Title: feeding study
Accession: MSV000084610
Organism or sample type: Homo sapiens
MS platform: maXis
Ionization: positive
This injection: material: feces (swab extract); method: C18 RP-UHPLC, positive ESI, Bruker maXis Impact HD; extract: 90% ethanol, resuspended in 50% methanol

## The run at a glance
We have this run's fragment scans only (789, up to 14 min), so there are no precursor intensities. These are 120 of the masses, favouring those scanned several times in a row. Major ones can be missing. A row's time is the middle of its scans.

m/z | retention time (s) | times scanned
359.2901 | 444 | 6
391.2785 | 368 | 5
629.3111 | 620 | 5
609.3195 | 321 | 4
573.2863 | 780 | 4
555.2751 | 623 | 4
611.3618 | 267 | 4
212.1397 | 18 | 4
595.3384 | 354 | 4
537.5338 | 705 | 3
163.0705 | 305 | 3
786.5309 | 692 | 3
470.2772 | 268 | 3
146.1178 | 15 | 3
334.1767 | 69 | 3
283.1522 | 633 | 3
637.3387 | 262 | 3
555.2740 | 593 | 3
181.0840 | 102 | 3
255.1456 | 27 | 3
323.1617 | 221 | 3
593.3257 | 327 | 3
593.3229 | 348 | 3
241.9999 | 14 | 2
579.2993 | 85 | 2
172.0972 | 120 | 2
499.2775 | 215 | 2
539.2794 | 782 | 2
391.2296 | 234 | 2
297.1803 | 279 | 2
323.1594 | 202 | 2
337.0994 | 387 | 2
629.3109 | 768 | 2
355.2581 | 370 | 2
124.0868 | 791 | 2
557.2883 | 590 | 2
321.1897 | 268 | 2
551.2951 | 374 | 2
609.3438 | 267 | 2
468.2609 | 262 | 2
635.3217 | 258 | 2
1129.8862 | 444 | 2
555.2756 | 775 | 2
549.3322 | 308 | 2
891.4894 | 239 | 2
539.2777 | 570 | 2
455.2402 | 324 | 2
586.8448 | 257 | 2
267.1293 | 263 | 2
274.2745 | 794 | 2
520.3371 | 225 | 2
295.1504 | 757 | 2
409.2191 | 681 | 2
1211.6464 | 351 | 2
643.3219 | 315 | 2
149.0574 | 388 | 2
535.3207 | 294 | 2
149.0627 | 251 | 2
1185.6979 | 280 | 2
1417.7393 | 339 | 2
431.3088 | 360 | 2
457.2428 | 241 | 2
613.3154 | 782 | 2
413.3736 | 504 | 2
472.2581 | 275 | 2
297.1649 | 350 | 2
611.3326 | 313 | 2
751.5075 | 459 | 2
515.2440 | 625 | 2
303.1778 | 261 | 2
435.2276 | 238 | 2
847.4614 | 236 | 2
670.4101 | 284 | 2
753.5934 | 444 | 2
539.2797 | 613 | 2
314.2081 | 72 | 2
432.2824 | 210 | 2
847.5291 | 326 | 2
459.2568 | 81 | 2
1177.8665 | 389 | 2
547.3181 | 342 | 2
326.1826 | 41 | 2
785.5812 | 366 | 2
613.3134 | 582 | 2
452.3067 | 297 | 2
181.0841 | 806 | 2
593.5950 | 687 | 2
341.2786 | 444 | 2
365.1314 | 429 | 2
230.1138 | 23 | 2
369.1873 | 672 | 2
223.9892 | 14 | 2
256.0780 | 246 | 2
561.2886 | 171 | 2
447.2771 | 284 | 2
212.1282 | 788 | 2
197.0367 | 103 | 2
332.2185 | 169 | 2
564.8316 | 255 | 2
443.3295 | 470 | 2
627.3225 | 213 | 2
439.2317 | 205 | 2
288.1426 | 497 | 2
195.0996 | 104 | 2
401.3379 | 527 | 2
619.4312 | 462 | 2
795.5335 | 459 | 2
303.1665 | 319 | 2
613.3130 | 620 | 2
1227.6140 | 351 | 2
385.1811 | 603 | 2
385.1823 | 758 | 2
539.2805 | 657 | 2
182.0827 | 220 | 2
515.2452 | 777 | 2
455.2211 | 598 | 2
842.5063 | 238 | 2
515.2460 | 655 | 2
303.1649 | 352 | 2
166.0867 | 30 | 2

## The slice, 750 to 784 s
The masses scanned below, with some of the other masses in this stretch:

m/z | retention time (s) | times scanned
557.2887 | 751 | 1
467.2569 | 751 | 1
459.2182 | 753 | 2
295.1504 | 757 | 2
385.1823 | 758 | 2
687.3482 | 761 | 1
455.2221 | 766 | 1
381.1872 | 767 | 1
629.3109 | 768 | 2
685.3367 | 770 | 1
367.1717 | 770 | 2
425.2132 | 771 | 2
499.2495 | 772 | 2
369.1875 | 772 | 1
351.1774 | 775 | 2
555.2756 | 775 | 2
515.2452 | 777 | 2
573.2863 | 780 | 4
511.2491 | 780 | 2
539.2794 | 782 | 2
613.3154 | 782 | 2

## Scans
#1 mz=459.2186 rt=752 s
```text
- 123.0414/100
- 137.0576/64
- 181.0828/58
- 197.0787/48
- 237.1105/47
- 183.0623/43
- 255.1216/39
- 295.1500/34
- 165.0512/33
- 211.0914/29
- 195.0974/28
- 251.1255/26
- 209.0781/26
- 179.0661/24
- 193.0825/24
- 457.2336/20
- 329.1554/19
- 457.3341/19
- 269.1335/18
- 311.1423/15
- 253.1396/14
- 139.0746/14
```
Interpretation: Formula: undetermined. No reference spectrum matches.

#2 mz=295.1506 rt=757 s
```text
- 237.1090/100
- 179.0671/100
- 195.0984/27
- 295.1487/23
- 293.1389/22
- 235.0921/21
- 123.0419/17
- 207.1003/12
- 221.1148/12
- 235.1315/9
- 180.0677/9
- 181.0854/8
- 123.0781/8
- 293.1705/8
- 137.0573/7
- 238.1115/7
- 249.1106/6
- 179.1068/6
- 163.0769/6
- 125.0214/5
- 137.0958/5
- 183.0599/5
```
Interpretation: Best ion formula, uncertain: C14H24NaO5+. Confidence 0.80.
Structure candidates for C14H24O5 [M+Na]+, most likely first:
  1,2-bis[(4S)-2,2-dimethyl-1,3-dioxolan-4-yl]but-3-en-2-ol, C=CC(O)(CC1COC(C)(C)O1)C1COC(C)(C)O1: 0.16
  something else: 0.84
Annotated peaks:
  m/z 295.1487 C14H24NaO5+ (precursor)
  m/z 249.1106 C12H18NaO4+ loss of C2H6O
  m/z 237.1090 C11H18NaO4+ loss of C3H6O
  m/z 235.1315 C12H20NaO3+ loss of C2H4O2
  m/z 235.0921 C11H16NaO4+ loss of C3H8O
  m/z 221.1148 C11H18NaO3+ loss of C3H6O2
  m/z 195.0984 C9H16NaO3+
  m/z 179.1068 C11H15O2+
  m/z 179.0671 C8H12NaO3+
  m/z 137.0958 C9H13O+
  m/z 137.0573 C6H10NaO2+
  m/z 125.0214 C4H6NaO3+
  m/z 123.0419 C5H8NaO2+

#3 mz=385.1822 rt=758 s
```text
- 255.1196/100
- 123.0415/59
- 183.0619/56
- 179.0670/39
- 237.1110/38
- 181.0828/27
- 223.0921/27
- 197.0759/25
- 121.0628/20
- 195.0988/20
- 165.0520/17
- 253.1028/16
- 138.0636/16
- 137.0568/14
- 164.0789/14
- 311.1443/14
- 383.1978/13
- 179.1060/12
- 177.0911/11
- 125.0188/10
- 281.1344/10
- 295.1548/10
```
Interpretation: Best ion formula, uncertain: C17H30NaO8+. Confidence 0.60.
Annotated peaks:
  m/z 311.1443 C14H24NaO6+ loss of C3H6O2
  m/z 295.1548 C16H23O5+
  m/z 281.1344 C13H22NaO5+
  m/z 255.1196 C11H20NaO5+
  m/z 253.1028 C11H18NaO5+
  m/z 237.1110 C11H18NaO4+
  m/z 223.0921 C10H16NaO4+
  m/z 195.0988 C9H16NaO3+
  m/z 183.0619 C7H12NaO4+
  m/z 181.0828 C8H14NaO3+
  m/z 179.0670 C8H12NaO3+
  m/z 177.0911 C11H13O2+
  m/z 165.0520 C7H10NaO3+
  m/z 137.0568 C6H10NaO2+
  m/z 123.0415 C5H8NaO2+
  m/z 121.0628 C6H10NaO+

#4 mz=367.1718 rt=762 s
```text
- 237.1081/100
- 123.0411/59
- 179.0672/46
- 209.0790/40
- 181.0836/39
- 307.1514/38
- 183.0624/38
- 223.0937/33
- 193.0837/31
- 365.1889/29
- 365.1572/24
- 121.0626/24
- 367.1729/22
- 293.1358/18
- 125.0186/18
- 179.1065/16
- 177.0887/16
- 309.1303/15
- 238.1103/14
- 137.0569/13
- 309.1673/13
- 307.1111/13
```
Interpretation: Best ion formula, uncertain: C17H28NaO7+. This spectrum alone may not be enough to confirm it. Confidence 0.69.
Annotated peaks:
  m/z 367.1729 C17H28NaO7+ (precursor)
  m/z 307.1514 C15H24NaO5+ loss of C2H4O2
  m/z 237.1081 C11H18NaO4+
  m/z 223.0937 C10H16NaO4+
  m/z 193.0837 C9H14NaO3+
  m/z 183.0624 C7H12NaO4+
  m/z 181.0836 C8H14NaO3+
  m/z 179.1065 C11H15O2+
  m/z 179.0672 C8H12NaO3+
  m/z 177.0887 C9H14NaO2+
  m/z 137.0569 C6H10NaO2+
  m/z 123.0411 C5H8NaO2+
  m/z 121.0626 C6H10NaO+

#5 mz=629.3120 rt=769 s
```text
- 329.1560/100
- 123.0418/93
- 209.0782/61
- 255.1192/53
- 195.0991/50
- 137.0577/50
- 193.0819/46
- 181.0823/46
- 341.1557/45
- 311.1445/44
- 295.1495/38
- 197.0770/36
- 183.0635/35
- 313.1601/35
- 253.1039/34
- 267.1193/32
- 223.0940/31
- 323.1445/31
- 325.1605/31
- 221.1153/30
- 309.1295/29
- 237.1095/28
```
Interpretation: Formula candidates: C29H50NaO13+, score 0.10. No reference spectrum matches.

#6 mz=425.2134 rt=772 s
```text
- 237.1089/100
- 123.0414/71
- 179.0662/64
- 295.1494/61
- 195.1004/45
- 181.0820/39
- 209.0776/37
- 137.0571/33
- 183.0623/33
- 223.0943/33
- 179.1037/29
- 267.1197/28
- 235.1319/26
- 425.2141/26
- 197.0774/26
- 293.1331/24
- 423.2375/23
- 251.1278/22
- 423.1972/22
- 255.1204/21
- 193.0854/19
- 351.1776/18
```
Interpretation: Likely formula C20H34O8 ([M+Na]+, ion C20H34NaO8+). Confidence 0.90.
Annotated peaks:
  m/z 425.2141 C20H34NaO8+ (precursor)
  m/z 295.1494 C14H24NaO5+
  m/z 293.1331 C14H22NaO5+
  m/z 267.1197 C12H20NaO5+
  m/z 237.1089 C11H18NaO4+
  m/z 209.0776 C9H14NaO4+
  m/z 197.0774 C8H14NaO4+
  m/z 183.0623 C7H12NaO4+
  m/z 181.0820 C8H14NaO3+
  m/z 179.1037 C9H16NaO2+
  m/z 179.0662 C8H12NaO3+
  m/z 137.0571 C6H10NaO2+
  m/z 123.0414 C5H8NaO2+

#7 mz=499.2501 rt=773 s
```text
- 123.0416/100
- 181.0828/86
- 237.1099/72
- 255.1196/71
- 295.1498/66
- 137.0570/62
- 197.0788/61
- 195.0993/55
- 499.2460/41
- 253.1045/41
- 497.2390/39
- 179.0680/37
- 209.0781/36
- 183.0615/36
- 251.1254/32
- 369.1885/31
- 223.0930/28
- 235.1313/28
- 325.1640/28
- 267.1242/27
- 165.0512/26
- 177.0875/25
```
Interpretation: Formula candidates: C23H40NaO10+, score 0.11. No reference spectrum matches.

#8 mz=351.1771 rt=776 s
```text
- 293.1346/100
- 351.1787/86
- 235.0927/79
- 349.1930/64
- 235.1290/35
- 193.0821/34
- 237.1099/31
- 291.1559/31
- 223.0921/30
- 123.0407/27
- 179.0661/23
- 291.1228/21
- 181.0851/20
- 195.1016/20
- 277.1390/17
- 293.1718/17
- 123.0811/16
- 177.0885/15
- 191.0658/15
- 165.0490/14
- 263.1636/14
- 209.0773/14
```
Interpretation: Likely formula C17H28O6 ([M+Na]+, ion C17H28NaO6+). Confidence 0.81.
Annotated peaks:
  m/z 351.1787 C17H28NaO6+ (precursor)
  m/z 293.1346 C14H22NaO5+ loss of C3H6O
  m/z 291.1559 C15H24NaO4+ loss of C2H4O2
  m/z 291.1228 C14H20NaO5+ loss of C3H8O
  m/z 277.1390 C14H22NaO4+ loss of C3H6O2
  m/z 235.1290 C12H20NaO3+
  m/z 235.0927 C11H16NaO4+
  m/z 223.0921 C10H16NaO4+
  m/z 209.0773 C9H14NaO4+
  m/z 195.1016 C11H15O3+
  m/z 193.0821 C9H14NaO3+
  m/z 191.0658 C9H12NaO3+
  m/z 179.0661 C8H12NaO3+
  m/z 177.0885 C9H14NaO2+
  m/z 123.0407 C5H8NaO2+

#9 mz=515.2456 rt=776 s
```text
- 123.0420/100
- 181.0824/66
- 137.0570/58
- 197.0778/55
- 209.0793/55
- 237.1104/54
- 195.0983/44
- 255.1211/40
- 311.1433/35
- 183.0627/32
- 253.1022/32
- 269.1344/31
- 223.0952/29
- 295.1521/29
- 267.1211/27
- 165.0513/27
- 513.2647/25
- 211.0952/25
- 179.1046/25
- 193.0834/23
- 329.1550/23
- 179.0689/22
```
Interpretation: Best ion formula, uncertain: C21H35N6O9+. This spectrum alone may not be enough to confirm it. Confidence 0.66.
Annotated peaks:
  m/z 179.1046 C7H11N6+

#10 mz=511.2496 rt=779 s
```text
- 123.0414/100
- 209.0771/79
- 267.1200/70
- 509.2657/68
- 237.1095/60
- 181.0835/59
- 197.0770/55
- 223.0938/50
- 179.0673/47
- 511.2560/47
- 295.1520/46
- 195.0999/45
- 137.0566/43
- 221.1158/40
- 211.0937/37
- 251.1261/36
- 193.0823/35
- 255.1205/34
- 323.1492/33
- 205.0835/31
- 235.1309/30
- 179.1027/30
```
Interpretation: Formula candidates: C24H40NaO10+, score 0.09. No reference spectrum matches.

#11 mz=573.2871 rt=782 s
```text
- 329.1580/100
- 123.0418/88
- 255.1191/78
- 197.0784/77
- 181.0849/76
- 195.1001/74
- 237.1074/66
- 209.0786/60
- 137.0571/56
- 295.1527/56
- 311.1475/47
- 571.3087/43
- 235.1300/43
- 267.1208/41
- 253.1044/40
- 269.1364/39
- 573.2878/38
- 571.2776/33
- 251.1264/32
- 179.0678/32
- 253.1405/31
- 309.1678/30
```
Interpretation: Formula candidates: C26H46NaO12+, score 0.11. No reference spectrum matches.

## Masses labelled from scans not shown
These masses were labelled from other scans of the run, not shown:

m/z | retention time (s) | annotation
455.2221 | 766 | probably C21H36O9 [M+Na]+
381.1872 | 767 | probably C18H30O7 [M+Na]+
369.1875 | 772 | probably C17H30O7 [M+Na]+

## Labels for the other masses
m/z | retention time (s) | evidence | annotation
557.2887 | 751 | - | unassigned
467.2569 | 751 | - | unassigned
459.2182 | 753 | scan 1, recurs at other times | unassigned (perhaps background, or a peak's tail)
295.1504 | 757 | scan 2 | tentatively C14H24NaO5+
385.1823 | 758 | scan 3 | tentatively C17H30NaO8+
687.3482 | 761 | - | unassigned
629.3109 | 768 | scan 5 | unassigned
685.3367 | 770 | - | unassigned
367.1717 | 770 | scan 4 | tentatively C17H28NaO7+
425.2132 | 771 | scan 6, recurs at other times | probably C20H34O8 [M+Na]+ (perhaps background, or a peak's tail)
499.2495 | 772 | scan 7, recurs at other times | unassigned (perhaps background, or a peak's tail)
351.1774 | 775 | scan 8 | probably C17H28O6 [M+Na]+
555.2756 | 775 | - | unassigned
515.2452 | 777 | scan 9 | tentatively C21H35N6O9+
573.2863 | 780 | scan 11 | unassigned
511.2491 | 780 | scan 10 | unassigned
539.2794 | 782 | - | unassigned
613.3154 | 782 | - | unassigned